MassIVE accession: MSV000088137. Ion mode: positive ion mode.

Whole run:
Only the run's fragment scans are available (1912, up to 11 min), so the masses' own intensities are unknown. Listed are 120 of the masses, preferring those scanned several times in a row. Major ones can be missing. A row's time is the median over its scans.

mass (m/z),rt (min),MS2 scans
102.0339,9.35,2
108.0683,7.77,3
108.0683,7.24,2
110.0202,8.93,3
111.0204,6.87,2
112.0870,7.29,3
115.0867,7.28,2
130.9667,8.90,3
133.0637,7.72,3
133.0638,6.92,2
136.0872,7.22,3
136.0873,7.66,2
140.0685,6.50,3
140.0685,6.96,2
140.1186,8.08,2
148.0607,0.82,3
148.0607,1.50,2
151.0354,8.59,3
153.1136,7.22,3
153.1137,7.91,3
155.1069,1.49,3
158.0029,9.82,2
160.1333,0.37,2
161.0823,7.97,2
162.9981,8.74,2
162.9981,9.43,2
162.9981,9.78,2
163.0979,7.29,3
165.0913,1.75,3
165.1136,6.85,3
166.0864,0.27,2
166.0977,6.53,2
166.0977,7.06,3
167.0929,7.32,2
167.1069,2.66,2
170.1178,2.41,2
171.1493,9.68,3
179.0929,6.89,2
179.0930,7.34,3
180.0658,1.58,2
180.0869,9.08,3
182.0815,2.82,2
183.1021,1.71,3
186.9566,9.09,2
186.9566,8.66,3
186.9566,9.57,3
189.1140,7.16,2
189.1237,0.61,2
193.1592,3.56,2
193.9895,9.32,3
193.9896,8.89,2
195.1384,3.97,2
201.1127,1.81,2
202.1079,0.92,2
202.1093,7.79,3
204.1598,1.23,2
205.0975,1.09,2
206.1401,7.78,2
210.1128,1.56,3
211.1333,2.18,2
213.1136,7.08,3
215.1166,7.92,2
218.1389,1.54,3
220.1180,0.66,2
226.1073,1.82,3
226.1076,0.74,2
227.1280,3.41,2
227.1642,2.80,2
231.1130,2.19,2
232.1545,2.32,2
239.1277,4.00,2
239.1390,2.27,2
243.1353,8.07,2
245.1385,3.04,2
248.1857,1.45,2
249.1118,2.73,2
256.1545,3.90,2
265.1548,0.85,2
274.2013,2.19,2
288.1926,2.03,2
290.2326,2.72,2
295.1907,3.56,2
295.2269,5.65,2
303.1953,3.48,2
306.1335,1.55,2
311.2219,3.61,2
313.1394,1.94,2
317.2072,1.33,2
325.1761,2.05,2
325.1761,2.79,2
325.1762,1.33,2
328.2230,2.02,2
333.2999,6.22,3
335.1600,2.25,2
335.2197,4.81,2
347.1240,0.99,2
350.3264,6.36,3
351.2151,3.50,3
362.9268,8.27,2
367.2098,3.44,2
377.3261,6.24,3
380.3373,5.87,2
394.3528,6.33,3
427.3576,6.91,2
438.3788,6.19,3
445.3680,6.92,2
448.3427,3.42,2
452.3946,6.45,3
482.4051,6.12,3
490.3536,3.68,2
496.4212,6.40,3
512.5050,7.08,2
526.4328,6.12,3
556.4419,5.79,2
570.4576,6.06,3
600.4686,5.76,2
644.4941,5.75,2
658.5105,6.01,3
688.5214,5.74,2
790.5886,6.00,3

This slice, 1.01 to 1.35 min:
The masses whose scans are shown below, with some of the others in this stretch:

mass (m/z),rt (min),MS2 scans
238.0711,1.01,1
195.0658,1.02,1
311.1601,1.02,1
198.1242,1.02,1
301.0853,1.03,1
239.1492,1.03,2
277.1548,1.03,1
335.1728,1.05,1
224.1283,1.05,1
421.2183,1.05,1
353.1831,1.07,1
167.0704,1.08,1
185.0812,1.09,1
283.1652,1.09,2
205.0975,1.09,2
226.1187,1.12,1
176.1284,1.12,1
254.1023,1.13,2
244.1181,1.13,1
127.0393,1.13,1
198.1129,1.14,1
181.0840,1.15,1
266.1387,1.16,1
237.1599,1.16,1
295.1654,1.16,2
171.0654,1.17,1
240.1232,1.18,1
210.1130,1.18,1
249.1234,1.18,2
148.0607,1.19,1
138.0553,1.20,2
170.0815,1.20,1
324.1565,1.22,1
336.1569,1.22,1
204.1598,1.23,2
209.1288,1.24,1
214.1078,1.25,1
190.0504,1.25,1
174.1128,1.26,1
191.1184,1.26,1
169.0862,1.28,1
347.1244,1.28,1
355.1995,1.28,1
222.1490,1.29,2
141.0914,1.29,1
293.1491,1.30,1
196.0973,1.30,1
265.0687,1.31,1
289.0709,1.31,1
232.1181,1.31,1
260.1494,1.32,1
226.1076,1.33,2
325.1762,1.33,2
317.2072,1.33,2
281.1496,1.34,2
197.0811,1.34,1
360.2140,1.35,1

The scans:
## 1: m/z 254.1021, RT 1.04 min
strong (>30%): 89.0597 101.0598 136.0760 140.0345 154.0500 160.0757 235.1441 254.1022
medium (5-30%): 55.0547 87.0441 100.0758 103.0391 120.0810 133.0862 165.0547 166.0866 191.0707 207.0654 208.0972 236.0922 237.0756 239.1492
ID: Ion C12H16NO5+, likely [M+H]+ of C12H15NO5; structure open.
Assigned peaks:
- 55.0547 = C4H7+
- 87.0441 = C4H7O2+
- 89.0597 = C4H9O2+
- 100.0758 = C5H10NO+
- 101.0598 = C5H9O2+
- 103.0391 = C4H7O3+
- 120.0810 = C8H10N+
- 133.0862 = C6H13O3+
- 136.0760 = C8H10NO+
- 140.0345 = C6H6NO3+
- 154.0500 = C7H8NO3+
- 160.0757 = C10H10NO+
- 165.0547 = C9H9O3+
- 166.0866 = C9H12NO2+
- 191.0707 = C11H11O3+
- 207.0654 = C11H11O4+
- 208.0972 = C11H14NO3+
- 236.0922 = C12H14NO4+
- 237.0756 = C12H13O5+
- 254.1022 = C12H16NO5+ precursor

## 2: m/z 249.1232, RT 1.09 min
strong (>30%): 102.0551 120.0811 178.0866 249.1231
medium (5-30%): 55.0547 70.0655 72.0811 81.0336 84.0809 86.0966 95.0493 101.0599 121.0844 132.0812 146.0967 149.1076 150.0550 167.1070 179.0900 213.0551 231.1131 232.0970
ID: Ion C13H17N2O3+, likely [M+H]+ of C13H16N2O3; structure open.
Assigned peaks:
- 55.0547 = C4H7+
- 70.0655 = C4H8N+
- 72.0811 = C4H10N+
- 81.0336 = C5H5O+
- 84.0809 = C5H10N+
- 86.0966 = C5H12N+
- 95.0493 = C6H7O+
- 101.0599 = C5H9O2+
- 102.0551 = C4H8NO2+
- 120.0811 = C8H10N+
- 132.0812 = C9H10N+
- 146.0967 = C10H12N+
- 149.1076 = C9H13N2+
- 150.0550 = C8H8NO2+
- 167.1070 = C10H15O2+
- 178.0866 = C10H12NO2+
- 231.1131 = C13H15N2O2+
- 232.0970 = C13H14NO3+
- 249.1231 = C13H17N2O3+ precursor

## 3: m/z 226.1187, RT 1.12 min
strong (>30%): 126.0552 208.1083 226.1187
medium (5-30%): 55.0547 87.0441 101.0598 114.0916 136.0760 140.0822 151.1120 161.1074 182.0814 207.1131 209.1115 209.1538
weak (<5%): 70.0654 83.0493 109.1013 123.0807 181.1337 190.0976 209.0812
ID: Ion C10H16N3O3+, likely [M+H]+ of C10H15N3O3; structure open.
Assigned peaks:
- 55.0547 = C4H7+
- 70.0654 = C4H8N+
- 83.0493 = C5H7O+
- 87.0441 = C4H7O2+
- 101.0598 = C5H9O2+
- 109.1013 = C8H13+
- 114.0916 = C6H12NO+
- 123.0807 = C8H11O+
- 126.0552 = C6H8NO2+
- 136.0760 = C8H10NO+
- 140.0822 = C6H10N3O+
- 182.0814 = C9H12NO3+
- 190.0976 = C10H12N3O+
- 208.1083 = C10H14N3O2+
- 226.1187 = C10H16N3O3+ precursor

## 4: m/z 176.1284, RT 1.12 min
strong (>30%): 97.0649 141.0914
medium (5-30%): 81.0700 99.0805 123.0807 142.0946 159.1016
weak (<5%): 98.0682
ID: Ion C8H18NO3+, likely [M+NH4]+ of C8H14O3; structure open.
Candidates for C8H14O3 [M+NH4]+, with the chance of each:
- 5-ethyl-5-[(1R)-1-hydroxyethyl]oxolan-2-one, CCC1(C(C)O)CCC(=O)O1 5%
- 4-ethyl-5-oxohexanoic acid, CCC(CCC(=O)O)C(C)=O 5%
- 6-(1-hydroxyethyl)-5-methyloxan-2-one, CC(O)C1OC(=O)CCC1C 4%
- not listed 86%
Assigned peaks:
- 81.0700 = C6H9+
- 97.0649 = C6H9O+
- 99.0805 = C6H11O+
- 123.0807 = C8H11O+
- 141.0914 = C8H13O2+
- 159.1016 = C8H15O3+

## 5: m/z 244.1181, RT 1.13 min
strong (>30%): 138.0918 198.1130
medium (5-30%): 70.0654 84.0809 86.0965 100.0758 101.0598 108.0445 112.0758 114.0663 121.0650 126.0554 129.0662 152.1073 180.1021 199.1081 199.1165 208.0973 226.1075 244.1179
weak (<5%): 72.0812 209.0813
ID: Ion C11H18NO5+, likely [M+H]+ of C11H17NO5; structure open. Class: Carboxylic acids and derivatives.
Candidates for C11H17NO5 [M+H]+, with the chance of each:
- O=C(O)CCCC(C(=O)O)N1CCCCC1=O (in silico) 8%
- CC(C)C(NC(=O)CC=CCC(=O)O)C(=O)O (in silico) 5%
- not listed 87%
Assigned peaks:
- 70.0654 = C4H8N+
- 72.0812 = C4H10N+
- 84.0809 = C5H10N+
- 86.0965 = C5H12N+
- 100.0758 = C5H10NO+
- 101.0598 = C5H9O2+
- 108.0445 = C6H6NO+
- 112.0758 = C6H10NO+
- 121.0650 = C8H9O+
- 126.0554 = C6H8NO2+
- 138.0918 = C8H12NO+
- 152.1073 = C9H14NO+
- 180.1021 = C10H14NO2+
- 198.1130 = C10H16NO3+
- 208.0973 = C11H14NO3+
- 209.0813 = C11H13O4+
- 226.1075 = C11H16NO4+
- 244.1179 = C11H18NO5+ precursor

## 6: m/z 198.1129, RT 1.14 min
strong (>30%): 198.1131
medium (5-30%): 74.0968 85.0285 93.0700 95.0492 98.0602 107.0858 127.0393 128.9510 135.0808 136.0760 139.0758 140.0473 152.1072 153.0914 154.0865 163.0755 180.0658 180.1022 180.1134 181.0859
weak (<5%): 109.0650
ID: Formula only (level 4): ion C10H16NO3+; adduct uncertain.
Assigned peaks:
- 74.0968 = C4H12N+
- 85.0285 = C4H5O2+
- 93.0700 = C7H9+
- 95.0492 = C6H7O+
- 98.0602 = C5H8NO+
- 107.0858 = C8H11+
- 109.0650 = C7H9O+
- 127.0393 = C6H7O3+
- 135.0808 = C9H11O+
- 136.0760 = C8H10NO+
- 139.0758 = C8H11O2+
- 140.0473 = C7H8O3+•
- 152.1072 = C9H14NO+
- 153.0914 = C9H13O2+
- 154.0865 = C8H12NO2+
- 163.0755 = C10H11O2+
- 180.1022 = C10H14NO2+
- 181.0859 = C10H13O3+
- 198.1131 = C10H16NO3+ precursor

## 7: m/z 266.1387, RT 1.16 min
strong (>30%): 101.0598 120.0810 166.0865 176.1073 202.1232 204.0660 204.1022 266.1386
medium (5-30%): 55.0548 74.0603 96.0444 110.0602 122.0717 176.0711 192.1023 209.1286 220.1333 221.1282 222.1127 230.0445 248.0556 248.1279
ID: Composition C14H20NO4+; not identified further. Class: Carboxylic acids and derivatives.
Assigned peaks:
- 55.0548 = C4H7+
- 74.0603 = C3H8NO+
- 96.0444 = C5H6NO+
- 101.0598 = C5H9O2+
- 110.0602 = C6H8NO+
- 120.0810 = C8H10N+
- 166.0865 = C9H12NO2+
- 176.0711 = C10H10NO2+
- 176.1073 = C11H14NO+
- 192.1023 = C11H14NO2+
- 202.1232 = C13H16NO+
- 204.0660 = C11H10NO3+
- 204.1022 = C12H14NO2+
- 220.1333 = C13H18NO2+
- 222.1127 = C12H16NO3+
- 248.1279 = C14H18NO3+
- 266.1386 = C14H20NO4+ precursor

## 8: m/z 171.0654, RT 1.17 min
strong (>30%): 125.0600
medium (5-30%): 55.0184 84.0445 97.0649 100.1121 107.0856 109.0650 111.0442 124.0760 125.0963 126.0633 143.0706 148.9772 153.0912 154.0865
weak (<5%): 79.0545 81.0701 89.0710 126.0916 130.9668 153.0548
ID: Ion C8H11O4+, likely [M+H]+ of C8H10O4; structure open.
Assigned peaks:
- 55.0184 = C3H3O+
- 79.0545 = C6H7+
- 81.0701 = C6H9+
- 97.0649 = C6H9O+
- 109.0650 = C7H9O+
- 111.0442 = C6H7O2+
- 125.0600 = C7H9O2+
- 143.0706 = C7H11O3+
- 153.0548 = C8H9O3+

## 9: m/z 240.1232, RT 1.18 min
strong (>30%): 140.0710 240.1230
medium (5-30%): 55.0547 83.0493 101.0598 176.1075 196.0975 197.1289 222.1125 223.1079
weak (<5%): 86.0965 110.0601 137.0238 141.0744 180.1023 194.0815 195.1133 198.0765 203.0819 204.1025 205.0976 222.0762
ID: Composition C12H18NO4+; not identified further.
Assigned peaks:
- 55.0547 = C4H7+
- 83.0493 = C5H7O+
- 86.0965 = C5H12N+
- 101.0598 = C5H9O2+
- 110.0601 = C6H8NO+
- 137.0238 = C7H5O3+
- 140.0710 = C7H10NO2+
- 176.1075 = C11H14NO+
- 180.1023 = C10H14NO2+
- 194.0815 = C10H12NO3+
- 196.0975 = C10H14NO3+
- 198.0765 = C9H12NO4+
- 204.1025 = C12H14NO2+
- 222.1125 = C12H16NO3+
- 240.1230 = C12H18NO4+ precursor

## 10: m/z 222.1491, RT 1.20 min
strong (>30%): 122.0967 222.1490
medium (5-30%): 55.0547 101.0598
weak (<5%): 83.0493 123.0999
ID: Composition C13H20NO2+; not identified further.
Assigned peaks:
- 55.0547 = C4H7+
- 83.0493 = C5H7O+
- 101.0598 = C5H9O2+
- 122.0967 = C8H12N+
- 222.1490 = C13H20NO2+ precursor

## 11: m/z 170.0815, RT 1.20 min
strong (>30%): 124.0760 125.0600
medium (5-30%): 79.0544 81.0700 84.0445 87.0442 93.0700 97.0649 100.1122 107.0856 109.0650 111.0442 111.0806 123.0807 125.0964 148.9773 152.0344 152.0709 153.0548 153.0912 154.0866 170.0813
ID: Composition C8H12NO3+; not identified further.
Assigned peaks:
- 79.0544 = C6H7+
- 81.0700 = C6H9+
- 84.0445 = C4H6NO+
- 87.0442 = C4H7O2+
- 93.0700 = C7H9+
- 97.0649 = C6H9O+
- 109.0650 = C7H9O+
- 111.0442 = C6H7O2+
- 111.0806 = C7H11O+
- 124.0760 = C7H10NO+
- 125.0600 = C7H9O2+
- 152.0709 = C8H10NO2+
- 153.0548 = C8H9O3+
- 170.0813 = C8H12NO3+ precursor

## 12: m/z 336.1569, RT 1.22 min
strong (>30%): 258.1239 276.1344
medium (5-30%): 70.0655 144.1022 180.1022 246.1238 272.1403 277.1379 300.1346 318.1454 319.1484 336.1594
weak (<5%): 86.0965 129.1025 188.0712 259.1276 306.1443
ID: Ion C16H22N3O5+, likely [M+H]+ of C16H21N3O5; structure open.
Assigned peaks:
- 70.0655 = C4H8N+
- 86.0965 = C5H12N+
- 129.1025 = C6H13N2O+
- 144.1022 = C7H14NO2+
- 180.1022 = C10H14NO2+
- 188.0712 = C11H10NO2+
- 246.1238 = C13H16N3O2+
- 258.1239 = C14H16N3O2+
- 272.1403 = C15H18N3O2+
- 276.1344 = C14H18N3O3+
- 300.1346 = C16H18N3O3+
- 306.1443 = C15H20N3O4+
- 318.1454 = C16H20N3O4+
- 336.1594 = C16H22N3O5+ precursor

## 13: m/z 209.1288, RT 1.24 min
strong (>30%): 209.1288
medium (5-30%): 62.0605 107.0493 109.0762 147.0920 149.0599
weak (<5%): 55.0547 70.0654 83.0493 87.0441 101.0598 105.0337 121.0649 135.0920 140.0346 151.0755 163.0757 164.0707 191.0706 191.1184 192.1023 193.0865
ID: Composition C11H17N2O2+; not identified further.
Assigned peaks:
- 55.0547 = C4H7+
- 62.0605 = C2H8NO+
- 70.0654 = C4H8N+
- 83.0493 = C5H7O+
- 87.0441 = C4H7O2+
- 101.0598 = C5H9O2+
- 105.0337 = C7H5O+
- 107.0493 = C7H7O+
- 109.0762 = C6H9N2+
- 121.0649 = C8H9O+
- 135.0920 = C8H11N2+
- 147.0920 = C9H11N2+
- 149.0599 = C9H9O2+
- 151.0755 = C9H11O2+
- 163.0757 = C10H11O2+
- 164.0707 = C9H10NO2+
- 191.1184 = C11H15N2O+
- 192.1023 = C11H14NO2+
- 209.1288 = C11H17N2O2+ precursor

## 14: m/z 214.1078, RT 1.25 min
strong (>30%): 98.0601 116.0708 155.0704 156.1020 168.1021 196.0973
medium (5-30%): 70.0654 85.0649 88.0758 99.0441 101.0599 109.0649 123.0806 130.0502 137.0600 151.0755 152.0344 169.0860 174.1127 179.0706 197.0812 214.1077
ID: Composition C10H16NO4+; not identified further.
Assigned peaks:
- 70.0654 = C4H8N+
- 85.0649 = C5H9O+
- 88.0758 = C4H10NO+
- 98.0601 = C5H8NO+
- 99.0441 = C5H7O2+
- 101.0599 = C5H9O2+
- 109.0649 = C7H9O+
- 116.0708 = C5H10NO2+
- 123.0806 = C8H11O+
- 130.0502 = C5H8NO3+
- 137.0600 = C8H9O2+
- 151.0755 = C9H11O2+
- 152.0344 = C7H6NO3+
- 155.0704 = C8H11O3+
- 156.1020 = C8H14NO2+
- 168.1021 = C9H14NO2+
- 169.0860 = C9H13O3+
- 179.0706 = C10H11O3+
- 196.0973 = C10H14NO3+
- 197.0812 = C10H13O4+
- 214.1077 = C10H16NO4+ precursor

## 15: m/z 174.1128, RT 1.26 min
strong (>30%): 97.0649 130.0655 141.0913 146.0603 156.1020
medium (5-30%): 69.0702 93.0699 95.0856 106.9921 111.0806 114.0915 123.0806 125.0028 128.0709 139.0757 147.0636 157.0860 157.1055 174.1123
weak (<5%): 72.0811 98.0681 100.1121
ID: Composition C8H16NO3+; not identified further.
Assigned peaks:
- 69.0702 = C5H9+
- 72.0811 = C4H10N+
- 93.0699 = C7H9+
- 95.0856 = C7H11+
- 97.0649 = C6H9O+
- 100.1121 = C6H14N+
- 111.0806 = C7H11O+
- 114.0915 = C6H12NO+
- 128.0709 = C6H10NO2+
- 139.0757 = C8H11O2+
- 156.1020 = C8H14NO2+
- 157.0860 = C8H13O3+
- 174.1123 = C8H16NO3+ precursor

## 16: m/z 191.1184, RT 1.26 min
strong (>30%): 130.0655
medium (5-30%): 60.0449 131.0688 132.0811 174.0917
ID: Composition C11H15N2O+; not identified further. Class: Indoles and derivatives.
Assigned peaks:
- 60.0449 = C2H6NO+
- 130.0655 = C9H8N+
- 132.0811 = C9H10N+
- 174.0917 = C11H12NO+

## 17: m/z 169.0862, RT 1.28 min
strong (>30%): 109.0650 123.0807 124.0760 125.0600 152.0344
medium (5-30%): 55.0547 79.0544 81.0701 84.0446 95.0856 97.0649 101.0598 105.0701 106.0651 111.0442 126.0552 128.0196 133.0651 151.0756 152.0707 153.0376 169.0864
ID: Ion C9H13O3+, likely [M+H]+ of C9H12O3; structure open.
Assigned peaks:
- 55.0547 = C4H7+
- 79.0544 = C6H7+
- 81.0701 = C6H9+
- 95.0856 = C7H11+
- 97.0649 = C6H9O+
- 101.0598 = C5H9O2+
- 105.0701 = C8H9+
- 109.0650 = C7H9O+
- 111.0442 = C6H7O2+
- 123.0807 = C8H11O+
- 125.0600 = C7H9O2+
- 133.0651 = C9H9O+
- 151.0756 = C9H11O2+
- 169.0864 = C9H13O3+ precursor

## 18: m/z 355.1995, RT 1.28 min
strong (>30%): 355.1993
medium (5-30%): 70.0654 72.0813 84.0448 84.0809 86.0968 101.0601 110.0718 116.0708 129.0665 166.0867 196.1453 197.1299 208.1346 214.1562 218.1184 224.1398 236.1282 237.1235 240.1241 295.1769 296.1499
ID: By mass alone: 166.0867 C9H12NO2+, 129.0665 C5H9N2O2+, 116.0708 C5H10NO2+, 101.0601 C5H9O2+, 86.0968 C5H12N+, 84.0809 C5H10N+, 84.0448 C4H6NO+, 72.0813 C4H10N+, 70.0654 C4H8N+.

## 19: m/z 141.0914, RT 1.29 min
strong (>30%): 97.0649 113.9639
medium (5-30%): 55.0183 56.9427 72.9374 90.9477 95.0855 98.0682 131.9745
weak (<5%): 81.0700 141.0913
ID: Composition C8H13O2+; not identified further. Some main peaks are unassigned, so the spectrum may be mixed.

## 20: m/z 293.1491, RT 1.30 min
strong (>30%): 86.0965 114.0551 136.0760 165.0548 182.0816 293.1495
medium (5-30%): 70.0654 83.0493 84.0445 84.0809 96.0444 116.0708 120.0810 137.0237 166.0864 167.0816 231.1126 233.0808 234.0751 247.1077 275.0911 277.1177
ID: Ion formula probably C15H21N2O4+. A better scan would help confirm this.
Assigned peaks:
- 70.0654 = C4H8N+
- 83.0493 = C5H7O+
- 84.0445 = C4H6NO+
- 84.0809 = C5H10N+
- 86.0965 = C5H12N+
- 96.0444 = C5H6NO+
- 114.0551 = C5H8NO2+
- 116.0708 = C5H10NO2+
- 120.0810 = C8H10N+
- 136.0760 = C8H10NO+
- 137.0237 = C7H5O3+
- 165.0548 = C9H9O3+
- 166.0864 = C9H12NO2+
- 167.0816 = C8H11N2O2+
- 182.0816 = C9H12NO3+
- 231.1126 = C13H15N2O2+
- 233.0808 = C13H13O4+
- 247.1077 = C13H15N2O3+
- 277.1177 = C14H17N2O4+
- 293.1495 = C15H21N2O4+ precursor

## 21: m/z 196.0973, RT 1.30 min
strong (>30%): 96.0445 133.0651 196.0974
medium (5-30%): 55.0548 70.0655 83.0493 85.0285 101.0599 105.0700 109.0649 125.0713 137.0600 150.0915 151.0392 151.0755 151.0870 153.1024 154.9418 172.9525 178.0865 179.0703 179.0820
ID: Composition C10H14NO3+; not identified further.
Assigned peaks:
- 55.0548 = C4H7+
- 70.0655 = C4H8N+
- 83.0493 = C5H7O+
- 85.0285 = C4H5O2+
- 96.0445 = C5H6NO+
- 101.0599 = C5H9O2+
- 105.0700 = C8H9+
- 109.0649 = C7H9O+
- 133.0651 = C9H9O+
- 137.0600 = C8H9O2+
- 150.0915 = C9H12NO+
- 151.0392 = C8H7O3+
- 151.0755 = C9H11O2+
- 178.0865 = C10H12NO2+
- 179.0703 = C10H11O3+
- 196.0974 = C10H14NO3+ precursor

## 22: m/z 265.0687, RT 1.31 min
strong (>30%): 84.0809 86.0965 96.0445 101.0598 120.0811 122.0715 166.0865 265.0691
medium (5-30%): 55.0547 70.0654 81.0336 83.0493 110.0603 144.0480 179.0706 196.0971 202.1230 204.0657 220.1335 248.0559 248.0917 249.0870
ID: By mass alone: 122.0715 C6H8N3+, 110.0603 C6H8NO+, 101.0598 C5H9O2+, 96.0445 C5H6NO+, 86.0965 C5H12N+, 84.0809 C5H10N+, 83.0493 C5H7O+, 81.0336 C5H5O+, 70.0654 C4H8N+, 55.0547 C4H7+.

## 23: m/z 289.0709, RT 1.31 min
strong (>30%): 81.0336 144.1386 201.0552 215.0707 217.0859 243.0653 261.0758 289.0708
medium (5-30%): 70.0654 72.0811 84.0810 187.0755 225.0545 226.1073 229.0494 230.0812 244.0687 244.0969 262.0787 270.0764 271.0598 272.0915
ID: Neutral losses: CO to 261.0758, CH2O2 to 243.0653, C2H4O2 to 229.0494, C2H2O3 to 215.0707. By mass alone: 84.0810 C5H10N+, 81.0336 C5H5O+, 72.0811 C4H10N+, 70.0654 C4H8N+.

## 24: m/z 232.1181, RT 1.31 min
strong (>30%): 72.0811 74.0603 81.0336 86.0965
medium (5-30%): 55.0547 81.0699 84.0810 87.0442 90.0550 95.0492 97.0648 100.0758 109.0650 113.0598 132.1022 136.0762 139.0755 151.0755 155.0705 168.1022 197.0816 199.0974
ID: Composition C10H18NO5+; not identified further.
Assigned peaks:
- 55.0547 = C4H7+
- 72.0811 = C4H10N+
- 74.0603 = C3H8NO+
- 81.0336 = C5H5O+
- 81.0699 = C6H9+
- 84.0810 = C5H10N+
- 86.0965 = C5H12N+
- 87.0442 = C4H7O2+
- 90.0550 = C3H8NO2+
- 95.0492 = C6H7O+
- 97.0648 = C6H9O+
- 100.0758 = C5H10NO+
- 109.0650 = C7H9O+
- 113.0598 = C6H9O2+
- 132.1022 = C6H14NO2+
- 136.0762 = C8H10NO+
- 139.0755 = C8H11O2+
- 151.0755 = C9H11O2+
- 155.0705 = C8H11O3+
- 168.1022 = C9H14NO2+
- 197.0816 = C10H13O4+

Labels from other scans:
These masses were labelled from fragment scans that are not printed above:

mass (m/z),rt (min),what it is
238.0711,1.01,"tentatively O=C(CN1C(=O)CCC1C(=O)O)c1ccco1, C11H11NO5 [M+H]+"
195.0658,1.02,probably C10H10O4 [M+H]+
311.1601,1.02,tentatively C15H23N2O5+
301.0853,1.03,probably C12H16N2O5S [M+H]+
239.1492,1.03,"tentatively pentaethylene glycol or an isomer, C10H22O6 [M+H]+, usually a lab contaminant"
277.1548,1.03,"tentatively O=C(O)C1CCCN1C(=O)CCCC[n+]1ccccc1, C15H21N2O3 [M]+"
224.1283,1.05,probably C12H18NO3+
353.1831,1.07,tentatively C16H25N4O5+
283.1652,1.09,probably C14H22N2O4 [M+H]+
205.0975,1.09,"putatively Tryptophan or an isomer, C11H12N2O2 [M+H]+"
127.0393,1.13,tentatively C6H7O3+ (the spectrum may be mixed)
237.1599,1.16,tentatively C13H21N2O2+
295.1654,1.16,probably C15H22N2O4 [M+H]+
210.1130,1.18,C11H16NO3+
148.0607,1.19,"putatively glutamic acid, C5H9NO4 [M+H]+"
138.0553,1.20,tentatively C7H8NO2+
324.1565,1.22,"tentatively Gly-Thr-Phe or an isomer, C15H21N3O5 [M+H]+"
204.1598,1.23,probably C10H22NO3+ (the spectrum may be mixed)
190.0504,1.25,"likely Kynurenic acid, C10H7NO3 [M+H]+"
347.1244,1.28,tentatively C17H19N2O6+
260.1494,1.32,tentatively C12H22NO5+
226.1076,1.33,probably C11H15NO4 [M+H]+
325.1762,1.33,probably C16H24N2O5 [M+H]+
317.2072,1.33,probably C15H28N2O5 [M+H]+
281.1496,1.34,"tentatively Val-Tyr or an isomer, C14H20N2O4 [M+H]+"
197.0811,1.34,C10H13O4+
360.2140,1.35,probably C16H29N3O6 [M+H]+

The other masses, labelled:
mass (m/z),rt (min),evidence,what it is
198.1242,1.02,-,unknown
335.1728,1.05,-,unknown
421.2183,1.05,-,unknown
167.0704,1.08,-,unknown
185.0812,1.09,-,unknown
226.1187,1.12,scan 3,probably C10H15N3O3 [M+H]+
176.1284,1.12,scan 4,probably C8H14O3 [M+NH4]+
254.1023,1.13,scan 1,probably C12H15NO5 [M+H]+
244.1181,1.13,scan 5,probably C11H17NO5 [M+H]+
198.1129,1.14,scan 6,C10H16NO3+
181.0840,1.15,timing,probably [M+Na]+ of the molecule that gives 176.1284 (C8H14O3)
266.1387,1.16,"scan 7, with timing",probably [M+H-NH3]+ of the molecule that gives 283.1652 (C14H22N2O4)
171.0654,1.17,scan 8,probably C8H10O4 [M+H]+
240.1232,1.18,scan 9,C12H18NO4+
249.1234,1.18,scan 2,probably C13H16N2O3 [M+H]+
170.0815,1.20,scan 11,C8H12NO3+
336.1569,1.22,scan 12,probably C16H21N3O5 [M+H]+
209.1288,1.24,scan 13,C11H17N2O2+
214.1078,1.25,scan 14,C10H16NO4+
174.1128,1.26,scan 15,C8H16NO3+
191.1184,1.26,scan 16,C11H15N2O+
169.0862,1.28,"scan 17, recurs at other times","probably C9H12O3 [M+H]+ (perhaps background, or a peak's tail)"
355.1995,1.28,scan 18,unknown
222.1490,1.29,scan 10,C13H20NO2+
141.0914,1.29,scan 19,probably C8H13O2+ (the spectrum may be mixed)
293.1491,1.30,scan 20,tentatively C15H21N2O4+
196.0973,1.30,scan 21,C10H14NO3+
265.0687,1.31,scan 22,unknown
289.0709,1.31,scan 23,unknown
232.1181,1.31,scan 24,C10H18NO5+

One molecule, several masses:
- At 1.09 min, 2 masses probably come from one molecule, C14H22N2O4: 283.1652 [M+H]+ and 266.1387 [M+H-NH3]+.
- At 1.12 min, 2 masses probably come from one molecule, C8H14O3: 176.1284 [M+NH4]+ and 181.0840 [M+Na]+.